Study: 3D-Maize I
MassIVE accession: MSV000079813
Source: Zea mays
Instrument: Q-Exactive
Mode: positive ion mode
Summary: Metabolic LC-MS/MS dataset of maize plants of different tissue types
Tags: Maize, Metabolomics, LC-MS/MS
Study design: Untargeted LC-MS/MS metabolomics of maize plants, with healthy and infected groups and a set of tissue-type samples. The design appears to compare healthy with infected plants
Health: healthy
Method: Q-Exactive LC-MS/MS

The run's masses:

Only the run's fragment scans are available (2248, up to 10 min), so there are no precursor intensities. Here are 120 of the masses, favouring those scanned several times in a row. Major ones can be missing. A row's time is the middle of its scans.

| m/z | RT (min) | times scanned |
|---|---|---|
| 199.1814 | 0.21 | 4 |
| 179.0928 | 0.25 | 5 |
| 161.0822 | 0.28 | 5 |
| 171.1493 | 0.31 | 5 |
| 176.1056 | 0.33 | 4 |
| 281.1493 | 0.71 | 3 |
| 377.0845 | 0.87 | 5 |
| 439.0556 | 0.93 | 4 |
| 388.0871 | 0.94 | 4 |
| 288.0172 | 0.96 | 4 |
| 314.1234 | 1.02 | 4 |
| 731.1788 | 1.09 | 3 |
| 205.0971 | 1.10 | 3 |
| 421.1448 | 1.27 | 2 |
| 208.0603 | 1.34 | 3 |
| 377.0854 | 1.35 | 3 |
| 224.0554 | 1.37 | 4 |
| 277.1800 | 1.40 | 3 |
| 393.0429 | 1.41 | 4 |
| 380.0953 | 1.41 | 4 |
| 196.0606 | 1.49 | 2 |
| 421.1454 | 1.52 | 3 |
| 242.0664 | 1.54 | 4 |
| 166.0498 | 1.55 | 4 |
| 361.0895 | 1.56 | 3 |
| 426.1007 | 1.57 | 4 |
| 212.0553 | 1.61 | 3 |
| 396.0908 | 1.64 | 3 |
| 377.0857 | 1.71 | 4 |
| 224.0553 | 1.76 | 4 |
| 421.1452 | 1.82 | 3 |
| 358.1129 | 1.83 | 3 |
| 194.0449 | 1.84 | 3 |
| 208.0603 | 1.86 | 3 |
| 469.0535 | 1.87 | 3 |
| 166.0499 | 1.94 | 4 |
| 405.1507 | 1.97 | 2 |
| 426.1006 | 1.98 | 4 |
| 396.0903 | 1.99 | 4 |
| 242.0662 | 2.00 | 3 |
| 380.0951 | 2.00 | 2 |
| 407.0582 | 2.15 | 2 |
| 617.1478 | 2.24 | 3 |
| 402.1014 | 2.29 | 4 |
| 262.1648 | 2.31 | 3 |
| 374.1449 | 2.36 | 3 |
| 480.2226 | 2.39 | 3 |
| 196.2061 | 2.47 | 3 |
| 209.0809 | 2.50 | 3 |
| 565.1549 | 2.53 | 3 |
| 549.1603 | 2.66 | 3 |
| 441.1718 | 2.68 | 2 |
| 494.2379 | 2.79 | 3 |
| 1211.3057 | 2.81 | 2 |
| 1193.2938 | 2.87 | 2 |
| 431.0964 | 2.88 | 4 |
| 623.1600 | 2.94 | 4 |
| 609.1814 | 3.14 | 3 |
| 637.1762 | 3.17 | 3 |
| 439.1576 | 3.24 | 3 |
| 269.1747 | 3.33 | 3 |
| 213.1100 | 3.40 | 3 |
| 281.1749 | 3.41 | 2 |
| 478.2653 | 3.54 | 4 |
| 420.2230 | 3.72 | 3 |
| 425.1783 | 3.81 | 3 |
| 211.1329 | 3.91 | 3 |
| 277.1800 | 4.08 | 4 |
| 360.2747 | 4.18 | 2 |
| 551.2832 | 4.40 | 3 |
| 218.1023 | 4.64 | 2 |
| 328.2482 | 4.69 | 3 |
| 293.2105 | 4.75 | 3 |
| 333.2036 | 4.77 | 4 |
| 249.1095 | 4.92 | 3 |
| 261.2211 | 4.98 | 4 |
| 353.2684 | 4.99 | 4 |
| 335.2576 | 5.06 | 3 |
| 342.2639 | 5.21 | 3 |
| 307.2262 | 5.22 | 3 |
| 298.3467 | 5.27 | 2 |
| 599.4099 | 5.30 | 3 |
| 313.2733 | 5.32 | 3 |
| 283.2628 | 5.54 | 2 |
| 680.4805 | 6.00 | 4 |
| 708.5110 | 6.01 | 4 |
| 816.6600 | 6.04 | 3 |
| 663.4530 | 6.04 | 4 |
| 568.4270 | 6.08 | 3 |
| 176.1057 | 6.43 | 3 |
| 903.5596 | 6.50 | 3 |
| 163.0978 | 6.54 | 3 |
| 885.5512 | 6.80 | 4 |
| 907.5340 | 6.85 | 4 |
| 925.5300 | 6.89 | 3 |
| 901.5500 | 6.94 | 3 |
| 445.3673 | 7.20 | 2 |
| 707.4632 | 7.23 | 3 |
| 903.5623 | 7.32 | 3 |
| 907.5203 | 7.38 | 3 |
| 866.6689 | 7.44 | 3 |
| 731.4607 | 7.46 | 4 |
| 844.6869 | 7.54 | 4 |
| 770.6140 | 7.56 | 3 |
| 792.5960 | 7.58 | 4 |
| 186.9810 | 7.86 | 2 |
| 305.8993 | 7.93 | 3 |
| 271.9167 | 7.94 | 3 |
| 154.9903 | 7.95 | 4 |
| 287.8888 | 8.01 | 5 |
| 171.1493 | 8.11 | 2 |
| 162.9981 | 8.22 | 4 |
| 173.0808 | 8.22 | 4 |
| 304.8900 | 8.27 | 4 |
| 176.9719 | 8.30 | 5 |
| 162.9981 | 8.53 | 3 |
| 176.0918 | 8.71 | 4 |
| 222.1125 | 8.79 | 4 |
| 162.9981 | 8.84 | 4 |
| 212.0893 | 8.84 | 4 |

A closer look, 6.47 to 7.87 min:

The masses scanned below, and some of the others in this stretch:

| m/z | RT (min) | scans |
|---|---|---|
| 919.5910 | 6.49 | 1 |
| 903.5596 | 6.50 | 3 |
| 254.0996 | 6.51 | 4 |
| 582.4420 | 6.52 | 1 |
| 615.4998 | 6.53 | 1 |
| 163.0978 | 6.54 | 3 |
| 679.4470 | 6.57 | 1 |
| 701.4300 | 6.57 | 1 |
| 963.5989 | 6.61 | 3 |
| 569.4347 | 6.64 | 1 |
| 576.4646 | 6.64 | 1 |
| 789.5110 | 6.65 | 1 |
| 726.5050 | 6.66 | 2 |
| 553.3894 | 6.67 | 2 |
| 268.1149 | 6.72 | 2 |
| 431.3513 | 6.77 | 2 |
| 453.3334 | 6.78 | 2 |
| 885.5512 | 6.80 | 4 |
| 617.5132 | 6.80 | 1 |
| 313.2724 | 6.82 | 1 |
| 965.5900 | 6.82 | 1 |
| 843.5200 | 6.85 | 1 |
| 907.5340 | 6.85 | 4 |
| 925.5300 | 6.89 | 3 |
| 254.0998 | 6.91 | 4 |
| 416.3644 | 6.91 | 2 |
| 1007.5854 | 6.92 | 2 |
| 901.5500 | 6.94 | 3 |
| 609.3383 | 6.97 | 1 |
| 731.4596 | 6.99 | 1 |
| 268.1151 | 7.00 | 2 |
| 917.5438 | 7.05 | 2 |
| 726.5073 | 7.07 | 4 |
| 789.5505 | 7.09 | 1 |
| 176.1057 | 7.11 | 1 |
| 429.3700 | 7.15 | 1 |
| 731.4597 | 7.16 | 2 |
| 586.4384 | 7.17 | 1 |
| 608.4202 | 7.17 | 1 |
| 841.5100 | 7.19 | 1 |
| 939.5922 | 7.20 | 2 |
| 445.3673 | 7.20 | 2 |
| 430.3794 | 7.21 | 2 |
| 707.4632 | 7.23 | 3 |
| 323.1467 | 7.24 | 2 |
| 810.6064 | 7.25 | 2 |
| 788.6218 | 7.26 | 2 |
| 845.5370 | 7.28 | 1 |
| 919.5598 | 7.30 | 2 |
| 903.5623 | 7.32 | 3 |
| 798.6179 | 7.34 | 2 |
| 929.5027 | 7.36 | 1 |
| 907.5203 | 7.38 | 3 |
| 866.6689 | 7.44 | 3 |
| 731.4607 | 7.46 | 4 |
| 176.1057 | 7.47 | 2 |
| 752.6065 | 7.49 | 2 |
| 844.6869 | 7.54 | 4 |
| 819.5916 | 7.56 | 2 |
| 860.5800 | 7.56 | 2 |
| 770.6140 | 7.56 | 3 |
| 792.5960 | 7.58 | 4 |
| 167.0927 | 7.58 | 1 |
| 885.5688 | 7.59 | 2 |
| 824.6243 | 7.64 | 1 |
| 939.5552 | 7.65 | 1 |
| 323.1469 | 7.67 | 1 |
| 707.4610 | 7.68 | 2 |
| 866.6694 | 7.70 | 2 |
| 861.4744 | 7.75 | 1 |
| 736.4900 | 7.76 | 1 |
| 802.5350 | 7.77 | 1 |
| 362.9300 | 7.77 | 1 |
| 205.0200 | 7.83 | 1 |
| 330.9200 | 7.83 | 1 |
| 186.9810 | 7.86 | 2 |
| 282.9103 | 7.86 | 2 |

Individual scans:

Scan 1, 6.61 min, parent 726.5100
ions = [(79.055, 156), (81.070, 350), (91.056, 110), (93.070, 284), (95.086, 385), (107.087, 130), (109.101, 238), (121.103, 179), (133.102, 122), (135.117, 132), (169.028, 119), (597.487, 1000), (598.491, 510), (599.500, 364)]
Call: Ion formula C40H73NO8P+; adduct and structure open. Class: Glycerophospholipids.
Fragment ions:
  135.117 C10H15+
  133.102 C10H13+
  109.101 C8H13+
  95.086 C7H11+
  93.070 C7H9+
  81.070 C6H9+
  79.055 C6H7+

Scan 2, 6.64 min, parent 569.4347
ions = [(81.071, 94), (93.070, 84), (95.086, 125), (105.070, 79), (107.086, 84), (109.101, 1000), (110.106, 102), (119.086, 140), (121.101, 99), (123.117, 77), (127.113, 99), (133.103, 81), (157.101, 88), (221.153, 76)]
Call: Ion C40H57O2+, likely [M+H]+ of C40H56O2; structure open. Class: Prenol lipids.
Fragment ions:
  221.153 C14H21O2+
  157.101 C12H13+
  123.117 C9H15+
  121.101 C9H13+
  119.086 C9H11+
  109.101 C8H13+
  107.086 C8H11+
  105.070 C8H9+
  95.086 C7H11+
  93.070 C7H9+
  81.071 C6H9+

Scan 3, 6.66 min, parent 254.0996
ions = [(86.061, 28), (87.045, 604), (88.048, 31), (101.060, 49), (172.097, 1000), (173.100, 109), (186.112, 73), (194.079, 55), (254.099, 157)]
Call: Tentatively 2-[acetyl(2-acetyloxyethyl)amino]ethyl acetate, CC(=O)OCCN(CCOC(C)=O)C(C)=O (C10H17NO5, [M+Na]+). Class: Carboxylic acids and derivatives.
Candidates for C10H17NO5 [M+Na]+, with the chance of each:
  2-[acetyl(2-acetyloxyethyl)amino]ethyl acetate, CC(=O)OCCN(CCOC(C)=O)C(C)=O: 0.65
  something else: 0.35
Fragment ions:
  254.099 C10H17NNaO5+ (precursor)
  194.079 C8H13NNaO3+ (C2H4O2 lost)
  186.112 C9H16NO3+ (CHNaO2 lost)
  172.097 C8H14NO3+ (C2H3NaO2 lost)
  101.060 C5H9O2+ (C5H8NNaO3 lost)
  87.045 C4H7O2+ (C6H10NNaO3 lost)

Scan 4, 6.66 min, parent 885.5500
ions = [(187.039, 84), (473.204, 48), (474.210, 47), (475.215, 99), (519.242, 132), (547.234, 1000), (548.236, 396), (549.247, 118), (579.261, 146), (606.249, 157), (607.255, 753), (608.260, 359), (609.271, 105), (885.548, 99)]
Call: Ion C55H73N4O6+, likely [M+H]+ of C55H72N4O6; structure open. Class: Tetrapyrroles and derivatives.
Fragment ions:
  885.548 C55H73N4O6+ (precursor)
  609.271 C35H37N4O6+
  607.255 C35H35N4O6+
  606.249 C35H34N4O6+•
  579.261 C34H35N4O5+
  547.234 C33H31N4O4+
  473.204 C35H25N2+
  187.039 C11H7O3+

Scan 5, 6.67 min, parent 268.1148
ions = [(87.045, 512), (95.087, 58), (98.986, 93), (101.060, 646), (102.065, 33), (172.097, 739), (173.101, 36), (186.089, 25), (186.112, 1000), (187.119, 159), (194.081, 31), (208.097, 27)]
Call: Ion formula probably C11H19NNaO5+. This ion alone may not settle the call.
Fragment ions:
  186.112 C9H16NO3+ (C2H3NaO2 lost)
  172.097 C8H14NO3+ (C3H5NaO2 lost)
  101.060 C5H9O2+ (C6H10NNaO3 lost)
  95.087 C7H11+ (C4H8NNaO5 lost)
  87.045 C4H7O2+ (C7H12NNaO3 lost)

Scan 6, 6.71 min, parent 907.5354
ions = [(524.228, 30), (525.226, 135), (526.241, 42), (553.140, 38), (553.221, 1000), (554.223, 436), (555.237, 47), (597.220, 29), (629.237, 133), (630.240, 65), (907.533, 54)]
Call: Elutes with scan 4, and the two masses fit one molecule, C55H72N4O6, as [M+H]+ there and [M+Na]+ here. That would make the ion C55H72N4NaO6+.
Candidates for C55H72N4O6 [M+Na]+, with the chance of each:
  Pheophytin-b, C=Cc1c(C)c2cc3nc(c4c5[nH]c(cc6nc(cc1[nH]2)C(C=O)=C6CC)c(C)c5C(=O)C4C(=O)OC)C(CCC(=O)OCC=C(C)CCCC(C)CCCC(C)CCCC(C)C)C3C: 0.13
  something else: 0.87
Fragment ions:
  907.533 C55H72N4NaO6+ (precursor)
  629.237 C35H34N4NaO6+
  555.237 C33H32N4NaO3+
  553.221 C33H30N4NaO3+
  526.241 C36H32NO3+

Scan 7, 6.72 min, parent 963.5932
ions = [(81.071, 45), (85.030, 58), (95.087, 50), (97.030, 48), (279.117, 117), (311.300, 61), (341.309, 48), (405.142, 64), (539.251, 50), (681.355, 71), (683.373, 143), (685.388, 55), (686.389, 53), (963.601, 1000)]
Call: Ion formula probably C51H89NaO13P+.

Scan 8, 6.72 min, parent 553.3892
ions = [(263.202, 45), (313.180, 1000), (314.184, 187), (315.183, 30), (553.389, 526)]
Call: Ion C30H58NaO5S+, likely [M+Na]+ of C30H58O5S; structure open.

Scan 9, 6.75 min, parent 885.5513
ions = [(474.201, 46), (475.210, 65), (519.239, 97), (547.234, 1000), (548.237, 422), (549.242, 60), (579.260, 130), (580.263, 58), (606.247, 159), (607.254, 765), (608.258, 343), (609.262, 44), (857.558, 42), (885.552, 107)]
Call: Ion C55H73N4O6+, likely [M+H]+ of C55H72N4O6; structure open.

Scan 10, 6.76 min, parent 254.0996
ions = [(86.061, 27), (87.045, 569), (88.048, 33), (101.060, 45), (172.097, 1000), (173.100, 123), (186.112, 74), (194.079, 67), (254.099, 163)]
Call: Tentatively 2-[acetyl(2-acetyloxyethyl)amino]ethyl acetate, CC(=O)OCCN(CCOC(C)=O)C(C)=O (C10H17NO5, [M+Na]+). Class: Carboxylic acids and derivatives.
Candidates for C10H17NO5 [M+Na]+, with the chance of each:
  2-[acetyl(2-acetyloxyethyl)amino]ethyl acetate, CC(=O)OCCN(CCOC(C)=O)C(C)=O: 0.65
  something else: 0.35
Fragment ions:
  254.099 C10H17NNaO5+ (precursor)
  194.079 C8H13NNaO3+ (C2H4O2 lost)
  186.112 C9H16NO3+ (CHNaO2 lost)
  172.097 C8H14NO3+ (C2H3NaO2 lost)
  101.060 C5H9O2+ (C5H8NNaO3 lost)
  87.045 C4H7O2+ (C6H10NNaO3 lost)

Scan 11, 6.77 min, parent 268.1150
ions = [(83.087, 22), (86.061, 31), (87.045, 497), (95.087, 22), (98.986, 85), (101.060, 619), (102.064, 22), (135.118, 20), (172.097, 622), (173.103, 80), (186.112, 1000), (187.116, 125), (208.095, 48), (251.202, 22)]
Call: Ion C11H19NNaO5+, likely [M+Na]+ of C11H19NO5; structure open. Class: Carboxylic acids and derivatives. This ion alone may not settle the call.
Fragment ions:
  208.095 C9H15NNaO3+ (C2H4O2 lost)
  186.112 C9H16NO3+ (C2H3NaO2 lost)
  172.097 C8H14NO3+ (C3H5NaO2 lost)
  101.060 C5H9O2+ (C6H10NNaO3 lost)
  87.045 C4H7O2+ (C7H12NNaO3 lost)

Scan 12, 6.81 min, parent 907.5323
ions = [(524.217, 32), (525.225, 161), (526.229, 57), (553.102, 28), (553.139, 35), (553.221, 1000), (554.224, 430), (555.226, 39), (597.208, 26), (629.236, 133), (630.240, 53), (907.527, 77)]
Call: Elutes with scan 4, and together they fit one molecule, C55H72N4O6, as [M+H]+ there and [M+Na]+ here. The ion is then C55H72N4NaO6+.
Candidates for C55H72N4O6 [M+Na]+, with the chance of each:
  Pheophytin-b, C=Cc1c(C)c2cc3nc(c4c5[nH]c(cc6nc(cc1[nH]2)C(C=O)=C6CC)c(C)c5C(=O)C4C(=O)OC)C(CCC(=O)OCC=C(C)CCCC(C)CCCC(C)CCCC(C)C)C3C: 0.13
  something else: 0.87
Fragment ions:
  907.527 C55H72N4NaO6+ (precursor)
  629.236 C35H34N4NaO6+
  525.225 C31H34NaO6+

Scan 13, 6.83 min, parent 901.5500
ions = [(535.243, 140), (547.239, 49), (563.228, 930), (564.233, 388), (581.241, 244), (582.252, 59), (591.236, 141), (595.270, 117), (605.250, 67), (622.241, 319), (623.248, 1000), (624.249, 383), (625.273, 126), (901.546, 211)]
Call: Ion formula probably C55H73N4O7+.

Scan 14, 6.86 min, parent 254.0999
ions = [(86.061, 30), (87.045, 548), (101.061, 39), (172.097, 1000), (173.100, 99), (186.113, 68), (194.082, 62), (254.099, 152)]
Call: Tentatively 2-[acetyl(2-acetyloxyethyl)amino]ethyl acetate, CC(=O)OCCN(CCOC(C)=O)C(C)=O (C10H17NO5, [M+Na]+). Class: Carboxylic acids and derivatives.
Candidates for C10H17NO5 [M+Na]+, with the chance of each:
  2-[acetyl(2-acetyloxyethyl)amino]ethyl acetate, CC(=O)OCCN(CCOC(C)=O)C(C)=O: 0.65
  something else: 0.35
Fragment ions:
  254.099 C10H17NNaO5+ (precursor)
  194.082 C10H12NO3+
  186.113 C9H16NO3+ (CHNaO2 lost)
  172.097 C8H14NO3+ (C2H3NaO2 lost)
  87.045 C4H7O2+ (C6H10NNaO3 lost)

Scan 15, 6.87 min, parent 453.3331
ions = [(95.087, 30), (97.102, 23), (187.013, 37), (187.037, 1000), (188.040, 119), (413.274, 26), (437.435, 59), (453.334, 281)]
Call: Ion formula probably C28H46NaO3+. This ion alone may not settle the call.
Fragment ions:
  453.334 C28H46NaO3+ (precursor)
  187.037 C9H8NaO3+

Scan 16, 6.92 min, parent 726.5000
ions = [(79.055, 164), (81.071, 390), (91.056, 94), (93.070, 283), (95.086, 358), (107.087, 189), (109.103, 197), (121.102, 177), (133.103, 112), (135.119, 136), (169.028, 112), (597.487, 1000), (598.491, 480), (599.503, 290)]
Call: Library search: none. No confident formula. Fragments with one fitting formula: 121.102 C9H13+, 95.086 C7H11+, 93.070 C7H9+, 81.071 C6H9+, 79.055 C6H7+.

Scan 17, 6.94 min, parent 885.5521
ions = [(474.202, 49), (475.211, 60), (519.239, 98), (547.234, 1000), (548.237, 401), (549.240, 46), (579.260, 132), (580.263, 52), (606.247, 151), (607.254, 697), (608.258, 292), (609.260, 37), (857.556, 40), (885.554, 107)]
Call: Ion C55H73N4O6+, likely [M+H]+ of C55H72N4O6; structure open.

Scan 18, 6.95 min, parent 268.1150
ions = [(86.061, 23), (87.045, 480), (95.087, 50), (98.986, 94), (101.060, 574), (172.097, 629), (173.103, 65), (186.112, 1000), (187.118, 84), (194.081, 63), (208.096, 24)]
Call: Ion formula probably C11H19NNaO5+. This ion alone may not settle the call.
Fragment ions:
  194.081 C10H12NO3+
  186.112 C9H16NO3+ (C2H3NaO2 lost)
  172.097 C8H14NO3+ (C3H5NaO2 lost)
  101.060 C5H9O2+ (C6H10NNaO3 lost)
  95.087 C7H11+ (C4H8NNaO5 lost)
  87.045 C4H7O2+ (C7H12NNaO3 lost)

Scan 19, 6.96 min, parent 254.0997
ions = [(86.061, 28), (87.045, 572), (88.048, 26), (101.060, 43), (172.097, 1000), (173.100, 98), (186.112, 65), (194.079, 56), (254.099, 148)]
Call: Tentatively 2-[acetyl(2-acetyloxyethyl)amino]ethyl acetate, CC(=O)OCCN(CCOC(C)=O)C(C)=O (C10H17NO5, [M+Na]+). Class: Carboxylic acids and derivatives.
Candidates for C10H17NO5 [M+Na]+, with the chance of each:
  2-[acetyl(2-acetyloxyethyl)amino]ethyl acetate, CC(=O)OCCN(CCOC(C)=O)C(C)=O: 0.65
  something else: 0.35
Fragment ions:
  254.099 C10H17NNaO5+ (precursor)
  194.079 C8H13NNaO3+ (C2H4O2 lost)
  186.112 C9H16NO3+ (CHNaO2 lost)
  172.097 C8H14NO3+ (C2H3NaO2 lost)
  101.060 C5H9O2+ (C5H8NNaO3 lost)
  87.045 C4H7O2+ (C6H10NNaO3 lost)

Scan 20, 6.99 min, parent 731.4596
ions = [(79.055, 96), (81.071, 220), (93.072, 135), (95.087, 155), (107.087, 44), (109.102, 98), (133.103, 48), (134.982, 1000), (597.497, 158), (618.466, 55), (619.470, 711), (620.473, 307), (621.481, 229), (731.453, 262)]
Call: Ion C40H69NaO8P+, likely [M+Na]+ of C40H69O8P; structure open. Class: Glycerophospholipids. A better scan would help confirm this.
Fragment ions:
  134.982 CH5NaO4P+
  109.102 C8H13+
  107.087 C8H11+
  79.055 C6H7+

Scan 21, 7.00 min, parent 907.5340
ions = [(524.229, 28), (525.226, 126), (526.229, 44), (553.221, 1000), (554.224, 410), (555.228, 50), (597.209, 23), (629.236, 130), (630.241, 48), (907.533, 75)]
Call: This mass peaks at the same time as that of scan 4, and the two masses fit one molecule, C55H72N4O6, as [M+H]+ there and [M+Na]+ here. That would make the ion C55H72N4NaO6+.
Candidates for C55H72N4O6 [M+Na]+, with the chance of each:
  Pheophytin-b, C=Cc1c(C)c2cc3nc(c4c5[nH]c(cc6nc(cc1[nH]2)C(C=O)=C6CC)c(C)c5C(=O)C4C(=O)OC)C(CCC(=O)OCC=C(C)CCCC(C)CCCC(C)CCCC(C)C)C3C: 0.13
  something else: 0.87
Fragment ions:
  907.533 C55H72N4NaO6+ (precursor)
  553.221 C33H30N4NaO3+

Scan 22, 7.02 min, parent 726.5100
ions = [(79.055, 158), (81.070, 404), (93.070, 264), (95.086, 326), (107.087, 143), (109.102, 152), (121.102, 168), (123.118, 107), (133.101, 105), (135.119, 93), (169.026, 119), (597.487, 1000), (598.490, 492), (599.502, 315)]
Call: Ion formula C40H73NO8P+; adduct and structure open. Class: Glycerophospholipids.
Fragment ions:
  169.026 C4H10O5P+
  133.101 C10H13+
  121.102 C9H13+
  109.102 C8H13+
  95.086 C7H11+
  93.070 C7H9+
  81.070 C6H9+
  79.055 C6H7+

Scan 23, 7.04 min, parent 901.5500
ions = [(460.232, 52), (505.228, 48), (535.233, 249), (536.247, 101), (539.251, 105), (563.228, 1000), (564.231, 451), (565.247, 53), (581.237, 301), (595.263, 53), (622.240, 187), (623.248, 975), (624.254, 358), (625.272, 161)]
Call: Ion formula probably C55H73N4O7+.

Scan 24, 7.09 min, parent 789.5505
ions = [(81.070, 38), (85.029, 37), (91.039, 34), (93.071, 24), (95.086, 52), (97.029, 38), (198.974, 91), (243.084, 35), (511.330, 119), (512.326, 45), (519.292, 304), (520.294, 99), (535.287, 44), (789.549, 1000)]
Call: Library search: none. No confident formula. Fragments with one fitting formula: 97.029 C5H5O2+, 95.086 C7H11+, 91.039 C3H7O3+, 85.029 C4H5O2+, 81.070 C6H9+.

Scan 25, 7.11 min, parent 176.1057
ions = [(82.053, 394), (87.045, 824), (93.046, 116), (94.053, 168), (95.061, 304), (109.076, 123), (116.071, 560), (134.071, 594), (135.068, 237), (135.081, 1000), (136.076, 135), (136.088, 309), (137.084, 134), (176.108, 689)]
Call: Ion formula probably C11H14NO+.

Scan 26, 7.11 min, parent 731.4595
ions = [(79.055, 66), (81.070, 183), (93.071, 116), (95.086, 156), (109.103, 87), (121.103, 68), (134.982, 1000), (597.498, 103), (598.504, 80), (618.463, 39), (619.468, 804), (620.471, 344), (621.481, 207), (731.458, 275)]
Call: Ion C40H69NaO8P+, likely [M+Na]+ of C40H69O8P; structure open. A better scan would help confirm this.
Fragment ions:
  731.458 C40H69NaO8P+ (precursor)
  134.982 CH5NaO4P+
  95.086 C7H11+
  81.070 C6H9+
  79.055 C6H7+

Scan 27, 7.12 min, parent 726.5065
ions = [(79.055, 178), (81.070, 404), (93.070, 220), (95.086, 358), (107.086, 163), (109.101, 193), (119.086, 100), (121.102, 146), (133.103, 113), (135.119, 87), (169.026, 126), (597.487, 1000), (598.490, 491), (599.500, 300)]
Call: Ion formula C40H73NO8P+; adduct and structure open. Class: Glycerophospholipids.
Fragment ions:
  169.026 C4H10O5P+
  121.102 C9H13+
  119.086 C9H11+
  109.101 C8H13+
  107.086 C8H11+
  95.086 C7H11+
  93.070 C7H9+
  81.070 C6H9+
  79.055 C6H7+

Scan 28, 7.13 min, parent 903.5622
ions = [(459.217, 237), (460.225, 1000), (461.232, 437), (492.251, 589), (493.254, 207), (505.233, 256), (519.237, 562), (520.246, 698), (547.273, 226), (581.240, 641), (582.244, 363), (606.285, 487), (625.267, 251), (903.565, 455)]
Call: Ion C55H75N4O7+, likely [M+H]+ of C55H74N4O7; structure open. A better scan would help confirm this.
Candidates for C55H74N4O7 [M+H]+, with the chance of each:
  C=Cc1c(C)c2cc3nc(c4c5nc(cc6[nH]c(cc1[nH]2)c(C)c6CC)C(C)=C5C(=O)OC4(O)C(=O)OC)C(CCC(=O)OCC=C(C)CCCC(C)CCCC(C)CCCC(C)C)C3C: 0.15
  C=Cc1c(C)c2cc3nc(c4c5nc(cc6[nH]c(cc1[nH]2)c(C)c6CC)C(C)=C5C1(O)OOC41C(=O)OC)C(CCC(=O)OCC=C(C)CCCC(C)CCCC(C)CCCC(C)C)C3C: 0.03
  something else: 0.82
Fragment ions:
  903.565 C55H75N4O7+ (precursor)
  625.267 C35H37N4O7+
  581.240 C33H33N4O6+
  547.273 C34H35N4O3+
  520.246 C29H34N3O6+
  505.233 C29H33N2O6+
  492.251 C28H34N3O5+
  460.225 C27H30N3O4+
  459.217 C29H31O5+

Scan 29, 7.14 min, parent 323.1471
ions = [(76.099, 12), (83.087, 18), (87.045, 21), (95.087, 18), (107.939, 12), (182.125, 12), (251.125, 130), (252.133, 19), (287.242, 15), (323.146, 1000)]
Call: Ion formula probably C15H24NaO6+. A better scan would help confirm this.
Candidates for C15H24O6 [M+Na]+, with the chance of each:
  2-[2-(2-prop-2-enoyloxypropoxy)propoxy]propyl prop-2-enoate, C=CC(=O)OCC(C)OCC(C)OCC(C)OC(=O)C=C: 0.11
  3-[3-(3-prop-2-enoyloxypropoxy)propoxy]propyl prop-2-enoate, C=CC(=O)OCCCOCCCOCCCOC(=O)C=C: 0.03
  C=CC(=O)OCCOC(=O)CCCCCCCCC(=O)O (in silico): 0.03
  8-oxo-8-(4-prop-2-enoyloxybutoxy)octanoic acid, C=CC(=O)OCCCCOC(=O)CCCCCCC(=O)O: 0.03
  something else: 0.80
Fragment ions:
  323.146 C15H24NaO6+ (precursor)
  251.125 C12H20NaO4+ (C3H4O2 lost)
  87.045 C4H7O2+
  83.087 C6H11+

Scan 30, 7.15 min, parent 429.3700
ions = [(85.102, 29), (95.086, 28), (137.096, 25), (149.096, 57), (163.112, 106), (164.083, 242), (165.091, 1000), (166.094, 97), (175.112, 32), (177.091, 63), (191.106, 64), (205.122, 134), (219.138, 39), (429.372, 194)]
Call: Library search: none. Formula candidates: C24H49N2O4+ 0.13. Fragments with one fitting formula: 149.096 C10H13O+.

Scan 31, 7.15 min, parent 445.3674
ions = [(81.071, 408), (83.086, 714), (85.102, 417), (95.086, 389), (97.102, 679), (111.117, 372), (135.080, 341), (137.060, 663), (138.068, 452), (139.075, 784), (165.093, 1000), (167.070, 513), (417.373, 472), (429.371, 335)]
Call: Ion formula probably C29H49O3+. A better scan would help confirm this.
Fragment ions:
  417.373 C28H49O2+ (CO lost)
  167.070 C9H11O3+
  139.075 C8H11O2+
  138.068 C8H10O2+•
  137.060 C8H9O2+
  135.080 C9H11O+
  111.117 C8H15+
  97.102 C7H13+
  95.086 C7H11+
  85.102 C6H13+
  83.086 C6H11+

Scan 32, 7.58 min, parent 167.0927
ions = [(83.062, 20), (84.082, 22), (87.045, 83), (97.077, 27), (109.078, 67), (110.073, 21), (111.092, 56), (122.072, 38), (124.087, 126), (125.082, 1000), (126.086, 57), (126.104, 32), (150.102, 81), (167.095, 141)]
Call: Ion formula probably C7H11N4O+. This spectrum alone may not be enough to confirm it.
Candidates for C7H10N4O [M+H]+, with the chance of each:
  CC(=O)Nc1nc(C)nc(C)n1 (in silico): 0.04
  CC(=O)Nc1nnc(C)c(C)n1 (in silico): 0.04
  N-[6-(methylamino)pyrimidin-4-yl]acetamide, CNc1cc(NC(C)=O)ncn1: 0.03
  something else: 0.89
Fragment ions:
  167.095 C7H11N4O+ (precursor)
  125.082 C5H9N4+ (C2H2O lost)
  124.087 C6H10N3+ (HNCO lost)
  111.092 C6H11N2+ (CN2O lost)

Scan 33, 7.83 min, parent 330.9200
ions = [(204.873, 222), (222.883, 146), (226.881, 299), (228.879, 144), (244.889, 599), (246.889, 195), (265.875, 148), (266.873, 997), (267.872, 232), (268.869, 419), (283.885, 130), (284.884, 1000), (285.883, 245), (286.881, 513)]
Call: Likely inorganic or metal-containing ion.

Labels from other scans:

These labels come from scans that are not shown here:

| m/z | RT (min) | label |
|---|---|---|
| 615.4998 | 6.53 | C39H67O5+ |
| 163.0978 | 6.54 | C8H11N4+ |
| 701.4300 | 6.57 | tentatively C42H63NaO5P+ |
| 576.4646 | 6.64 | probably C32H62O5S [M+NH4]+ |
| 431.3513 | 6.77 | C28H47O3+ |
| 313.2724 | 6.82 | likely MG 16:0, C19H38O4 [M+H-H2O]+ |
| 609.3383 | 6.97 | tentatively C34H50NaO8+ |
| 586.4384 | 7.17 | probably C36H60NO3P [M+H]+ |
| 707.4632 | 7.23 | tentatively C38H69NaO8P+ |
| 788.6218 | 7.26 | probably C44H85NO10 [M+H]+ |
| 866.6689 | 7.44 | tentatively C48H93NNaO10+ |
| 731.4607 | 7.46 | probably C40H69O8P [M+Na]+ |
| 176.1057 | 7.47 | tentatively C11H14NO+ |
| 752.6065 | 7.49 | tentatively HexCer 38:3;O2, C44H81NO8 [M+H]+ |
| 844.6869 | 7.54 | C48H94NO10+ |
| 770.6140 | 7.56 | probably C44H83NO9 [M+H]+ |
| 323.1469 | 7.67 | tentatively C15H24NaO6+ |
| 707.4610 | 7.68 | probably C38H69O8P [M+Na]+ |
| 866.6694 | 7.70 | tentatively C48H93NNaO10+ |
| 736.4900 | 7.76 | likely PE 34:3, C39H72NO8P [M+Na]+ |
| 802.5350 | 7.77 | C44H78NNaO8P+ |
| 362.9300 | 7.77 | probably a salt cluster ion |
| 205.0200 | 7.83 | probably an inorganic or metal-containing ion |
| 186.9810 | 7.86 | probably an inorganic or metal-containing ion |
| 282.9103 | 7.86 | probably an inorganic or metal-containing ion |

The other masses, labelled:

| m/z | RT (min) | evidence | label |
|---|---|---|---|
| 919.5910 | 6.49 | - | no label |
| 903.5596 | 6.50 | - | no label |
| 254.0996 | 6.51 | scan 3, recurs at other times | tentatively 2-[acetyl(2-acetyloxyethyl)amino]ethyl acetate, C10H17NO5 [M+Na]+, usually a lab contaminant (perhaps background, or a peak's tail) |
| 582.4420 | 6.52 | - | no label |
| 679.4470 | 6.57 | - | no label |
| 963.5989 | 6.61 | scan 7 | tentatively C51H89NaO13P+ |
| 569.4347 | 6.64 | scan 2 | probably C40H56O2 [M+H]+ |
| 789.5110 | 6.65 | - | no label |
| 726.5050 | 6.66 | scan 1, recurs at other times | C40H73NO8P+ (perhaps background, or a peak's tail) |
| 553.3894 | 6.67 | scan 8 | probably C30H58O5S [M+Na]+ |
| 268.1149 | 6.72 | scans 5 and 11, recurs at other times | probably C11H19NO5 [M+Na]+ (perhaps background, or a peak's tail) |
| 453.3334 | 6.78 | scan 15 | tentatively C28H46NaO3+ |
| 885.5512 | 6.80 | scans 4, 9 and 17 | probably C55H72N4O6 [M+H]+ |
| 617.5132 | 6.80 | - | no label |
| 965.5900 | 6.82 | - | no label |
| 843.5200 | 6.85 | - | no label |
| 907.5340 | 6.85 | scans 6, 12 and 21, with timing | probably [M+Na]+ of the molecule that gives 885.5512 (C55H72N4O6) |
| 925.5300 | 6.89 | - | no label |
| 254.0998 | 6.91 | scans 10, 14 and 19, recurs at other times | tentatively 2-[acetyl(2-acetyloxyethyl)amino]ethyl acetate, C10H17NO5 [M+Na]+, usually a lab contaminant (perhaps background, or a peak's tail) |
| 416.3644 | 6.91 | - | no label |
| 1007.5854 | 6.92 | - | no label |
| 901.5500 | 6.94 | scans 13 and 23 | tentatively C55H73N4O7+ |
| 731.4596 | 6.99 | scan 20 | probably C40H69O8P [M+Na]+ |
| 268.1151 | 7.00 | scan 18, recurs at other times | tentatively C11H19NNaO5+ (perhaps background, or a peak's tail) |
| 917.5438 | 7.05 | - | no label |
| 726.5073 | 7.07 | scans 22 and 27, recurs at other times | C40H73NO8P+ (perhaps background, or a peak's tail) |
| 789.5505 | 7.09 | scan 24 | no label |
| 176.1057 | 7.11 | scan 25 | tentatively C11H14NO+ |
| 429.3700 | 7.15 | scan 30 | no label |
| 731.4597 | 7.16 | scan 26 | probably C40H69O8P [M+Na]+ |
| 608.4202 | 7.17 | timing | probably [M+Na]+ of the molecule that gives 586.4384 (C36H60NO3P) |
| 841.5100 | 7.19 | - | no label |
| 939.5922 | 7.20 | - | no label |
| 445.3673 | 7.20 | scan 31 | tentatively C29H49O3+ |
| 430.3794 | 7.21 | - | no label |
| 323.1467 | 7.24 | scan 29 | tentatively C15H24NaO6+ |
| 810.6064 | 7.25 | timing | probably [M+Na]+ of the molecule that gives 788.6218 (C44H85NO10) |
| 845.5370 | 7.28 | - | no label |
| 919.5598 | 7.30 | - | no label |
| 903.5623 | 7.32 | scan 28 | probably C55H74N4O7 [M+H]+ |
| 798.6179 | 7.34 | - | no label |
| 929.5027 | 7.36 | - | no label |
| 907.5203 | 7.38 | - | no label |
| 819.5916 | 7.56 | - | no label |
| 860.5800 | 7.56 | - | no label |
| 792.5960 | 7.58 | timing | probably [M+Na]+ of the molecule that gives 770.6140 (C44H83NO9) |
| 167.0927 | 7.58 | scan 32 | tentatively C7H11N4O+ |
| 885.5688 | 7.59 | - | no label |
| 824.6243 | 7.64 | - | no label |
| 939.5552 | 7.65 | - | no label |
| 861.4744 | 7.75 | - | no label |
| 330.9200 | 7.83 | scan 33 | probably an inorganic or metal-containing ion |

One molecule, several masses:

- At 6.80 min, 2 masses probably come from one molecule, C55H72N4O6: 885.5512 [M+H]+ and 907.5340 [M+Na]+.
- At 7.17 min, 2 masses probably come from one molecule, C36H60NO3P: 586.4384 [M+H]+ and 608.4202 [M+Na]+.
- At 7.26 min, 2 masses probably come from one molecule, C44H85NO10: 788.6218 [M+H]+ and 810.6064 [M+Na]+.
- At 7.56 min, 2 masses probably come from one molecule, C44H83NO9: 770.6140 [M+H]+ and 792.5960 [M+Na]+.